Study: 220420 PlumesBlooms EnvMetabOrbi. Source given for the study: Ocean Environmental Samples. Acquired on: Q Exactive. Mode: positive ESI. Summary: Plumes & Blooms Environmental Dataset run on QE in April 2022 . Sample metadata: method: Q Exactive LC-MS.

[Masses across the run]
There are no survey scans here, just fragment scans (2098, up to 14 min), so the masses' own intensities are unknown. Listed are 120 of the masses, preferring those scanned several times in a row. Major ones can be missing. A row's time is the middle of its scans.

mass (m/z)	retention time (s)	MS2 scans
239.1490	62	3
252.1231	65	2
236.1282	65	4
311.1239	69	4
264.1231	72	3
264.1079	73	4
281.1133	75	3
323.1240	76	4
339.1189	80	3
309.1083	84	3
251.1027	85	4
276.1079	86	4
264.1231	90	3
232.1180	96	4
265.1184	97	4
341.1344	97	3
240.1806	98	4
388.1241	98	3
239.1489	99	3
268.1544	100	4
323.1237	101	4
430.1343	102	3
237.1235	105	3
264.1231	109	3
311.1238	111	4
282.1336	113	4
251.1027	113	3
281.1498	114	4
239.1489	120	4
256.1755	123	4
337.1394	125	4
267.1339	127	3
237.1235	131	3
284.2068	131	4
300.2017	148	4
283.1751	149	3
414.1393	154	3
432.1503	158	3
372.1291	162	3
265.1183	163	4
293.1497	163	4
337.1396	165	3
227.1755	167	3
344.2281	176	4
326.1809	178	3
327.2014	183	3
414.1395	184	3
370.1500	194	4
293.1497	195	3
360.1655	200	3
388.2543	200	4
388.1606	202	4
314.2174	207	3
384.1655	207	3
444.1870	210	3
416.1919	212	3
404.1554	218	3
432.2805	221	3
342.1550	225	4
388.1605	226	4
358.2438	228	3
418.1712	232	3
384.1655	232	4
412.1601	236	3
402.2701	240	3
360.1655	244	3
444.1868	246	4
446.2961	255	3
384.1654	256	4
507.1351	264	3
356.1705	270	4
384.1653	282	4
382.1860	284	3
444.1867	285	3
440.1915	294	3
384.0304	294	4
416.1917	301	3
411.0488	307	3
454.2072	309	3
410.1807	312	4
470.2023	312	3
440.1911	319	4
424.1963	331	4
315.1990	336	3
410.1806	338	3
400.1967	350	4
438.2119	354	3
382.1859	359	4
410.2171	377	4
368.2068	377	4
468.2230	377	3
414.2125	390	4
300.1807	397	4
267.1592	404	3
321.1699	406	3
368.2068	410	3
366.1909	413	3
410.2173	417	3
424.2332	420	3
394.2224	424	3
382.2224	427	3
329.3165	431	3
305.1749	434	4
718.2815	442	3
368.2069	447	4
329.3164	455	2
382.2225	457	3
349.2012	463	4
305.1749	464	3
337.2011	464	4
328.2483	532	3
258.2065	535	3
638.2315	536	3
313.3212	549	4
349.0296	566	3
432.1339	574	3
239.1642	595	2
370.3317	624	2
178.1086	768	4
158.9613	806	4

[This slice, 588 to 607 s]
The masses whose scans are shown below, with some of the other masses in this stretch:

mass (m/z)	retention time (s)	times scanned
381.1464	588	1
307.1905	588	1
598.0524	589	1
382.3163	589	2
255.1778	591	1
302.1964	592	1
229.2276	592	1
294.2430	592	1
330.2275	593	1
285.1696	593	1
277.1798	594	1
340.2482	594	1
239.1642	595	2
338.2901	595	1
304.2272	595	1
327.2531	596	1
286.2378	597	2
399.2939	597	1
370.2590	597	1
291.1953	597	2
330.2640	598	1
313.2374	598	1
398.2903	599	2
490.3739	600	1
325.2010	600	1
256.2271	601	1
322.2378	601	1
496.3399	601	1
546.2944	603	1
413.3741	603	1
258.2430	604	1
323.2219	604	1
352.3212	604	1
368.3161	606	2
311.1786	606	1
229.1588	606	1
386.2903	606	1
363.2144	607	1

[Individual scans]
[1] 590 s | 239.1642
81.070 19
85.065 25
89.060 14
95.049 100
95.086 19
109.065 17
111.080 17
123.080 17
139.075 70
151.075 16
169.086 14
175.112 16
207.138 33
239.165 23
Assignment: Ion formula C14H23O3+; adduct and structure open.
Peak formulas, by exact mass: 239.165 C14H23O3+ (precursor) | 207.138 C13H19O2+ loss of CH4O | 175.112 C12H15O+ | 169.086 C9H13O3+ loss of C5H10 | 151.075 C9H11O2+ loss of C5H12O | 139.075 C8H11O2+ | 123.080 C8H11O+ | 111.080 C7H11O+ | 109.065 C7H9O+ | 95.086 C7H11+ | 95.049 C6H7O+ | 85.065 C5H9O+ | 81.070 C6H9+

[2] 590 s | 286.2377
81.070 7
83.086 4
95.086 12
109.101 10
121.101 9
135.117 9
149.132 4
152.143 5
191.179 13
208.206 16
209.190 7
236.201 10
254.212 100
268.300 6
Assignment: Ion formula C16H32NO3+; adduct and structure open.
Peak formulas, by exact mass: 254.212 C15H28NO2+ loss of CH4O | 236.201 C15H26NO+ | 209.190 C14H25O+ loss of C2H7NO2 | 208.206 C14H26N+ loss of C2H6O3 | 191.179 C14H23+ | 152.143 C10H18N+ | 149.132 C11H17+ | 135.117 C10H15+ | 121.101 C9H13+ | 109.101 C8H13+ | 95.086 C7H11+ | 83.086 C6H11+ | 81.070 C6H9+

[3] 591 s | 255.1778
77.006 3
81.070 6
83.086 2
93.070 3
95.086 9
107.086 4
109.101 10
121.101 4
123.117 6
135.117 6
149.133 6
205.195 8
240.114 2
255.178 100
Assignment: Tentative composition C15H27OS+.
Peak formulas, by exact mass: 255.178 C15H27OS+ (precursor) | 205.195 C15H25+ loss of H2OS | 149.133 C11H17+ | 135.117 C10H15+ | 123.117 C9H15+ | 121.101 C9H13+ | 109.101 C8H13+ | 107.086 C8H11+ | 95.086 C7H11+ | 93.070 C7H9+ | 83.086 C6H11+ | 81.070 C6H9+ | 77.006 C2H5OS+

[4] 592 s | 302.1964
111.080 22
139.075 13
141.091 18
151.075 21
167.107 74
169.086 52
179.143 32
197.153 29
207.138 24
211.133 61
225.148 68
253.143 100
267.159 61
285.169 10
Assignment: Ion formula C15H28NO5+; adduct and structure open.
Peak formulas, by exact mass: 285.169 C15H25O5+ loss of NH3 | 267.159 C15H23O4+ loss of H2O + NH3 | 253.143 C14H21O4+ | 225.148 C13H21O3+ loss of C2H7NO2 | 211.133 C12H19O3+ loss of C3H9NO2 | 207.138 C13H19O2+ | 197.153 C12H21O2+ | 179.143 C12H19O+ | 169.086 C9H13O3+ | 167.107 C10H15O2+ | 151.075 C9H11O2+ | 141.091 C8H13O2+ | 139.075 C8H11O2+ | 111.080 C7H11O+

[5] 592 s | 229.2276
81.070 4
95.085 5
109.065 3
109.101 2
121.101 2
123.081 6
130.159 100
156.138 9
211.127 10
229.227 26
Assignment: Ion C13H29N2O+, likely [M+H]+ of C13H28N2O; structure open. This scan alone may not settle the call.
Peak formulas, by exact mass: 229.227 C13H29N2O+ (precursor) | 156.138 C9H18NO+ loss of C4H11N | 130.159 C8H20N+ loss of C5H9NO | 123.081 C8H11O+ | 95.085 C7H11+ | 81.070 C6H9+
Structure candidates for C13H28N2O [M+H]+, most likely first: 1,1,3-tributylurea, CCCCNC(=O)N(CCCC)CCCC, p=0.20 | something else, p=0.80

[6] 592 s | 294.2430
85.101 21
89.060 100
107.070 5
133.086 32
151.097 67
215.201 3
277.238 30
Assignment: Tentative composition C18H32NO2+. This scan alone may not settle the call.

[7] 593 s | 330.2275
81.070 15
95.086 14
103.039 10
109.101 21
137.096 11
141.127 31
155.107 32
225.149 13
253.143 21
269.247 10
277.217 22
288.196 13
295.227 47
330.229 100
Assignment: Ion C17H32NO5+, likely [M+NH4]+ of C17H28O5; structure open.
Peak formulas, by exact mass: 330.229 C17H32NO5+ (precursor) | 253.143 C14H21O4+ | 225.149 C13H21O3+ | 155.107 C9H15O2+ | 141.127 C9H17O+ | 137.096 C9H13O+ | 109.101 C8H13+ | 103.039 C4H7O3+ | 95.086 C7H11+ | 81.070 C6H9+

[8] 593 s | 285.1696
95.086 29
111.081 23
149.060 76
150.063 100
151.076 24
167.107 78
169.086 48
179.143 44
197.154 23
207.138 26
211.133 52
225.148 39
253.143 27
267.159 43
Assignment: Ion C15H25O5+, likely [M+H]+ of C15H24O5; structure open.
Peak formulas, by exact mass: 267.159 C15H23O4+ loss of H2O | 253.143 C14H21O4+ loss of CH4O | 225.148 C13H21O3+ loss of C2H4O2 | 211.133 C12H19O3+ loss of C3H6O2 | 207.138 C13H19O2+ loss of C2H6O3 | 197.154 C12H21O2+ loss of C3H4O3 | 179.143 C12H19O+ | 169.086 C9H13O3+ | 167.107 C10H15O2+ | 151.076 C9H11O2+ | 149.060 C9H9O2+ | 111.081 C7H11O+ | 95.086 C7H11+

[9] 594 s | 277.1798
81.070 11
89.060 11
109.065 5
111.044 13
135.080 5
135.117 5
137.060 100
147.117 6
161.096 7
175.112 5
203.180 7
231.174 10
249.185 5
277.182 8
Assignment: Ion formula C17H25O3+; adduct and structure open.
Peak formulas, by exact mass: 277.182 C17H25O3+ (precursor) | 249.185 C16H25O2+ loss of CO | 231.174 C16H23O+ loss of CH2O2 | 203.180 C15H23+ loss of C2H2O3 | 175.112 C12H15O+ | 161.096 C11H13O+ | 147.117 C11H15+ | 137.060 C8H9O2+ | 135.117 C10H15+ | 135.080 C9H11O+ | 111.044 C6H7O2+ | 109.065 C7H9O+ | 81.070 C6H9+

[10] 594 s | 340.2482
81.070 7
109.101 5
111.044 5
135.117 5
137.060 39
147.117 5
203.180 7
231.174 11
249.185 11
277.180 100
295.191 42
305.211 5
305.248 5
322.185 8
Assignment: Tentative composition C19H34NO4+.
Peak formulas, by exact mass: 305.211 C19H29O3+ loss of H2O + NH3 | 295.191 C17H27O4+ loss of C2H7N | 277.180 C17H25O3+ | 249.185 C16H25O2+ loss of C3H9NO2 | 231.174 C16H23O+ | 203.180 C15H23+ | 147.117 C11H15+ | 137.060 C8H9O2+ | 135.117 C10H15+ | 111.044 C6H7O2+ | 109.101 C8H13+ | 81.070 C6H9+

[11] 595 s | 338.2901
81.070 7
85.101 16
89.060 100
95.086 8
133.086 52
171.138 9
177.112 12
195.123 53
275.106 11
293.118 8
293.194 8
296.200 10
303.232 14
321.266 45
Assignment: Ion C17H40NO5+, likely [M+NH4]+ of C17H36O5; structure open. Likely class: Organooxygen compounds.
Peak formulas, by exact mass: 195.123 C8H19O5+ | 171.138 C10H19O2+ | 95.086 C7H11+ | 85.101 C6H13+ | 81.070 C6H9+
Structure candidates for C17H36O5 [M+NH4]+, most likely first: 2-[2-[2-(2-nonoxyethoxy)ethoxy]ethoxy]ethanol, CCCCCCCCCOCCOCCOCCOCCO, p=0.34 | 2-[2-[2-[2-(7-methyloctoxy)ethoxy]ethoxy]ethoxy]ethanol, CC(C)CCCCCCOCCOCCOCCOCCO, p=0.06 | something else, p=0.60

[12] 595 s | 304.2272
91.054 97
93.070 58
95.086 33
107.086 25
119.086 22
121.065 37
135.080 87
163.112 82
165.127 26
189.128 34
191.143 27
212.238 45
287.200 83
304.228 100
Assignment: Ion formula C19H30NO2+; adduct and structure open.
Peak formulas, by exact mass: 304.228 C19H30NO2+ (precursor) | 287.200 C19H27O2+ loss of NH3 | 191.143 C13H19O+ | 189.128 C13H17O+ | 165.127 C11H17O+ | 163.112 C11H15O+ | 135.080 C9H11O+ | 121.065 C8H9O+ | 119.086 C9H11+ | 107.086 C8H11+ | 95.086 C7H11+ | 93.070 C7H9+ | 91.054 C7H7+

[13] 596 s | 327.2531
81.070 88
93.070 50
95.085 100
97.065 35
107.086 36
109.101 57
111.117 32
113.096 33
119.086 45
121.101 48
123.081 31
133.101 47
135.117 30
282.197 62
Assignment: Ion C19H35O4+, likely [M+H]+ of C19H34O4; structure open.
Peak formulas, by exact mass: 135.117 C10H15+ | 133.101 C10H13+ | 123.081 C8H11O+ | 121.101 C9H13+ | 119.086 C9H11+ | 113.096 C7H13O+ | 111.117 C8H15+ | 109.101 C8H13+ | 107.086 C8H11+ | 97.065 C6H9O+ | 95.085 C7H11+ | 93.070 C7H9+ | 81.070 C6H9+

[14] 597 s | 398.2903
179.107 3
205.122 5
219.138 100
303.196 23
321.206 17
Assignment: Tentative composition C22H40NO5+. This scan alone may not settle the call. Some main peaks are unassigned, so the spectrum may be mixed.

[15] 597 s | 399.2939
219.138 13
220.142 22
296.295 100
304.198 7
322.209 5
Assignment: Tentative composition C22H40NO5+. The selected precursor is its M+1 isotope peak.

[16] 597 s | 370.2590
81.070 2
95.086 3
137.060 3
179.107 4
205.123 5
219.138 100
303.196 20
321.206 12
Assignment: Tentative composition C20H36NO5+. This scan alone may not settle the call. Some main peaks are unassigned, so the spectrum may be mixed.

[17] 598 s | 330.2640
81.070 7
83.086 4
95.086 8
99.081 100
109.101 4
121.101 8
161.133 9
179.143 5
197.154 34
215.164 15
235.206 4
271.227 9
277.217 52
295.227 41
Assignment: Ion formula C18H36NO4+; adduct and structure open.
Peak formulas, by exact mass: 295.227 C18H31O3+ loss of H2O + NH3 | 277.217 C18H29O2+ loss of 2 H2O + NH3 | 271.227 C16H31O3+ loss of C2H5NO | 215.164 C12H23O3+ | 197.154 C12H21O2+ | 179.143 C12H19O+ | 161.133 C12H17+ | 121.101 C9H13+ | 109.101 C8H13+ | 99.081 C6H11O+ | 95.086 C7H11+ | 81.070 C6H9+

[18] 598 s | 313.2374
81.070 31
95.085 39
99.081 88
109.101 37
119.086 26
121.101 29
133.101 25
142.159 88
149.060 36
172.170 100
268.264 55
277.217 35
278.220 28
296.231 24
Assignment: Tentative composition C18H33O4+.
Peak formulas, by exact mass: 277.217 C18H29O2+ loss of 2 H2O | 149.060 C9H9O2+ | 133.101 C10H13+ | 121.101 C9H13+ | 119.086 C9H11+ | 109.101 C8H13+ | 99.081 C6H11O+ | 95.085 C7H11+ | 81.070 C6H9+

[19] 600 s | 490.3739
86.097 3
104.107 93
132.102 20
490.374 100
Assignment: Likely LDGCC 16:0, CCCCCCCCCCCCCCCC(=O)OCC(O)COC(OCC[N+](C)(C)C)C(=O)[O-] or a close isomer (C26H51NO7, [M+H]+).
Peak formulas, by exact mass: 490.374 C26H52NO7+ (precursor) | 132.102 C6H14NO2+ | 104.107 C5H14NO+

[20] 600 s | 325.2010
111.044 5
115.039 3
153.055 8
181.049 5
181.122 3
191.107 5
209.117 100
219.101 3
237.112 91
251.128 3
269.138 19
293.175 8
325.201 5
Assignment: Tentative composition C18H29O5+.
Peak formulas, by exact mass: 325.201 C18H29O5+ (precursor) | 293.175 C17H25O4+ loss of CH4O | 269.138 C14H21O5+ loss of C4H8 | 237.112 C13H17O4+ loss of C5H12O | 209.117 C12H17O3+ | 191.107 C12H15O2+ | 181.049 C9H9O4+ | 153.055 C8H9O3+ | 111.044 C6H7O2+

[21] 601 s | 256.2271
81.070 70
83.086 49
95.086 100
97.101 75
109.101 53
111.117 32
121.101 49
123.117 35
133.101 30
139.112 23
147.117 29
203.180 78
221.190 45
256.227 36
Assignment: Ion formula C15H30NO2+; adduct and structure open.
Peak formulas, by exact mass: 256.227 C15H30NO2+ (precursor) | 221.190 C15H25O+ loss of H2O + NH3 | 203.180 C15H23+ loss of 2 H2O + NH3 | 139.112 C9H15O+ | 133.101 C10H13+ | 123.117 C9H15+ | 121.101 C9H13+ | 111.117 C8H15+ | 109.101 C8H13+ | 97.101 C7H13+ | 95.086 C7H11+ | 83.086 C6H11+ | 81.070 C6H9+

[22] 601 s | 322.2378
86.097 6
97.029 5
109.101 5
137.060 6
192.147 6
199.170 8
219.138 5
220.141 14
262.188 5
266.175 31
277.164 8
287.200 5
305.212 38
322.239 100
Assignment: Ion formula C19H32NO3+; adduct and structure open.
Peak formulas, by exact mass: 322.239 C19H32NO3+ (precursor) | 305.212 C19H29O3+ loss of NH3 | 287.200 C19H27O2+ loss of H2O + NH3 | 266.175 C15H24NO3+ loss of C4H8 | 219.138 C14H19O2+ | 199.170 C12H23O2+ | 137.060 C8H9O2+ | 109.101 C8H13+ | 97.029 C5H5O2+ | 86.097 C5H12N+

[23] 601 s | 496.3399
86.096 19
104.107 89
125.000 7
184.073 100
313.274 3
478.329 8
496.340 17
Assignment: Fragments are those of a lysophosphatidylcholine. Mass fits LPC 16:0, C24H50NO7P, as [M+H]+.
Peak formulas, by exact mass: 496.340 C24H51NO7P+ (precursor) | 478.329 C24H49NO6P+ loss of H2O | 184.073 C5H15NO4P+ | 125.000 C2H6O4P+ | 104.107 C5H14NO+ | 86.096 C5H12N+

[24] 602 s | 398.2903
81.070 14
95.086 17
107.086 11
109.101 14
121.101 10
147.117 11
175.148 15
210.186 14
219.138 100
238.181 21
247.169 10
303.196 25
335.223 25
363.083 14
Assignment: Tentative composition C22H40NO5+.
Peak formulas, by exact mass: 335.223 C20H31O4+ | 303.196 C19H27O3+ | 238.181 C14H24NO2+ | 210.186 C13H24NO+ | 175.148 C13H19+ | 147.117 C11H15+ | 121.101 C9H13+ | 109.101 C8H13+ | 107.086 C8H11+ | 95.086 C7H11+ | 81.070 C6H9+

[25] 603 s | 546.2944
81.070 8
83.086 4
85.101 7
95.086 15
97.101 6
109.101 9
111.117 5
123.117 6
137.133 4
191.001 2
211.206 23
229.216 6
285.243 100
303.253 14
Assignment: Tentatively the lipid SQMG 14:0 (C23H44O11S, [M+NH4]+).
Peak formulas, by exact mass: 303.253 C17H35O4+ | 285.243 C17H33O3+ | 229.216 C14H29O2+ | 211.206 C14H27O+ | 123.117 C9H15+ | 111.117 C8H15+ | 109.101 C8H13+ | 97.101 C7H13+ | 95.086 C7H11+ | 85.101 C6H13+ | 81.070 C6H9+

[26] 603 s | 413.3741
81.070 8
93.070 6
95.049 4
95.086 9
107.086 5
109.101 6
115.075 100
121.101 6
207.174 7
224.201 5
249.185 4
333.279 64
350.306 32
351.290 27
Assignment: Tentative composition C24H49N2O3+. This ion alone may not settle the call.
Peak formulas, by exact mass: 350.306 C22H40NO2+ | 224.201 C14H26NO+ | 207.174 C14H23O+ | 121.101 C9H13+ | 115.075 C6H11O2+ | 109.101 C8H13+ | 107.086 C8H11+ | 95.086 C7H11+ | 93.070 C7H9+ | 81.070 C6H9+

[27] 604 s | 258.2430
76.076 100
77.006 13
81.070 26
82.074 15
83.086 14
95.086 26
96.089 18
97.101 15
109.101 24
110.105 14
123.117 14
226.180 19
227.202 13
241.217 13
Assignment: Ion C15H32NO2+, likely [M+H]+ of C15H31NO2; structure open.
Peak formulas, by exact mass: 241.217 C15H29O2+ loss of NH3 | 123.117 C9H15+ | 109.101 C8H13+ | 97.101 C7H13+ | 95.086 C7H11+ | 83.086 C6H11+ | 81.070 C6H9+ | 76.076 C3H10NO+

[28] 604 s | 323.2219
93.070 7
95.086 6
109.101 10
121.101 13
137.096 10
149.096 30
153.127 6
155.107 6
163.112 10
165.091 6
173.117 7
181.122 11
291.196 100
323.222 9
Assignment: Tentatively the lipid FA 18:4;O2 methyl ester (C19H30O4, [M+H]+).
Peak formulas, by exact mass: 323.222 C19H31O4+ (precursor) | 291.196 C18H27O3+ loss of CH4O | 181.122 C11H17O2+ | 173.117 C9H17O3+ | 165.091 C10H13O2+ | 163.112 C11H15O+ | 155.107 C9H15O2+ | 153.127 C10H17O+ | 149.096 C10H13O+ | 137.096 C9H13O+ | 121.101 C9H13+ | 109.101 C8H13+ | 95.086 C7H11+ | 93.070 C7H9+

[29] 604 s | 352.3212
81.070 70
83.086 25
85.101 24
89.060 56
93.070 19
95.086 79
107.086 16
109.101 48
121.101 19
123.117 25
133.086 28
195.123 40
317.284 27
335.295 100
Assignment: Tentatively the lipid FA 22:3 (C22H38O2, [M+NH4]+).
Peak formulas, by exact mass: 335.295 C22H39O2+ loss of NH3 | 317.284 C22H37O+ loss of H2O + NH3 | 123.117 C9H15+ | 121.101 C9H13+ | 109.101 C8H13+ | 107.086 C8H11+ | 95.086 C7H11+ | 93.070 C7H9+ | 85.101 C6H13+ | 83.086 C6H11+ | 81.070 C6H9+

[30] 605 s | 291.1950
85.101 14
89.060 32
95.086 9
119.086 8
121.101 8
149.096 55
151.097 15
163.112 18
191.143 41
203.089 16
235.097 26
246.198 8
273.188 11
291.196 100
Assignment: Tentative composition C18H27O3+.
Peak formulas, by exact mass: 291.196 C18H27O3+ (precursor) | 246.198 C17H26O+• | 191.143 C13H19O+ | 163.112 C11H15O+ | 149.096 C10H13O+ | 121.101 C9H13+ | 119.086 C9H11+ | 95.086 C7H11+ | 85.101 C6H13+

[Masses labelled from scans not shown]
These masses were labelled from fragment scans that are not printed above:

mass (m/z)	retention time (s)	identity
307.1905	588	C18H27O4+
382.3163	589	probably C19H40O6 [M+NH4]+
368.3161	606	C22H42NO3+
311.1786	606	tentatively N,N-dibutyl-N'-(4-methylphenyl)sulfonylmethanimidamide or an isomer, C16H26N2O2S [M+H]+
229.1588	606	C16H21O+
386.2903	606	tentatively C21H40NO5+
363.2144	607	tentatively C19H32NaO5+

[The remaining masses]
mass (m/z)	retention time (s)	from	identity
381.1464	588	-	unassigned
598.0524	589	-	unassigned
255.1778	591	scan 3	tentatively C15H27OS+
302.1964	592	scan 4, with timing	probably [M+NH4]+ of the molecule that gives 285.1696 (C15H24O5)
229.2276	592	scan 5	probably C13H28N2O [M+H]+
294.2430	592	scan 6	tentatively C18H32NO2+
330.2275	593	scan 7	probably C17H28O5 [M+NH4]+
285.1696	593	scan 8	probably C15H24O5 [M+H]+
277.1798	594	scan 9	C17H25O3+
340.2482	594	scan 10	tentatively C19H34NO4+
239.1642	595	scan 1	C14H23O3+
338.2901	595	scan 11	probably C17H36O5 [M+NH4]+
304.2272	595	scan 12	C19H30NO2+
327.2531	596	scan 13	probably C19H34O4 [M+H]+
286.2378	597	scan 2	C16H32NO3+
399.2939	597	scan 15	perhaps an isotope peak of C22H40NO5+
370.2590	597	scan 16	tentatively C20H36NO5+ (the spectrum may be mixed)
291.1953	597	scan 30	tentatively C18H27O3+
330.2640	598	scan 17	C18H36NO4+
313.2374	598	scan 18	tentatively C18H33O4+
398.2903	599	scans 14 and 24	tentatively C22H40NO5+ (the spectrum may be mixed)
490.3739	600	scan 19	likely LDGCC 16:0 or an isomer, C26H51NO7 [M+H]+
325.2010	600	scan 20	tentatively C18H29O5+
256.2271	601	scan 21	C15H30NO2+
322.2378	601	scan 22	C19H32NO3+
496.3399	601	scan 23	LPC 16:0, C24H50NO7P [M+H]+
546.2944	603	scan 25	tentatively SQMG 14:0, C23H44O11S [M+NH4]+
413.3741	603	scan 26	tentatively C24H49N2O3+
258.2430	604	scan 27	probably C15H31NO2 [M+H]+
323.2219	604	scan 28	tentatively FA 18:4;O2 methyl ester, C19H30O4 [M+H]+
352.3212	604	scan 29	tentatively FA 22:3, C22H38O2 [M+NH4]+

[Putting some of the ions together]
- At 593 s, 2 masses probably come from one molecule, C15H24O5: 285.1696 [M+H]+ and 302.1964 [M+NH4]+.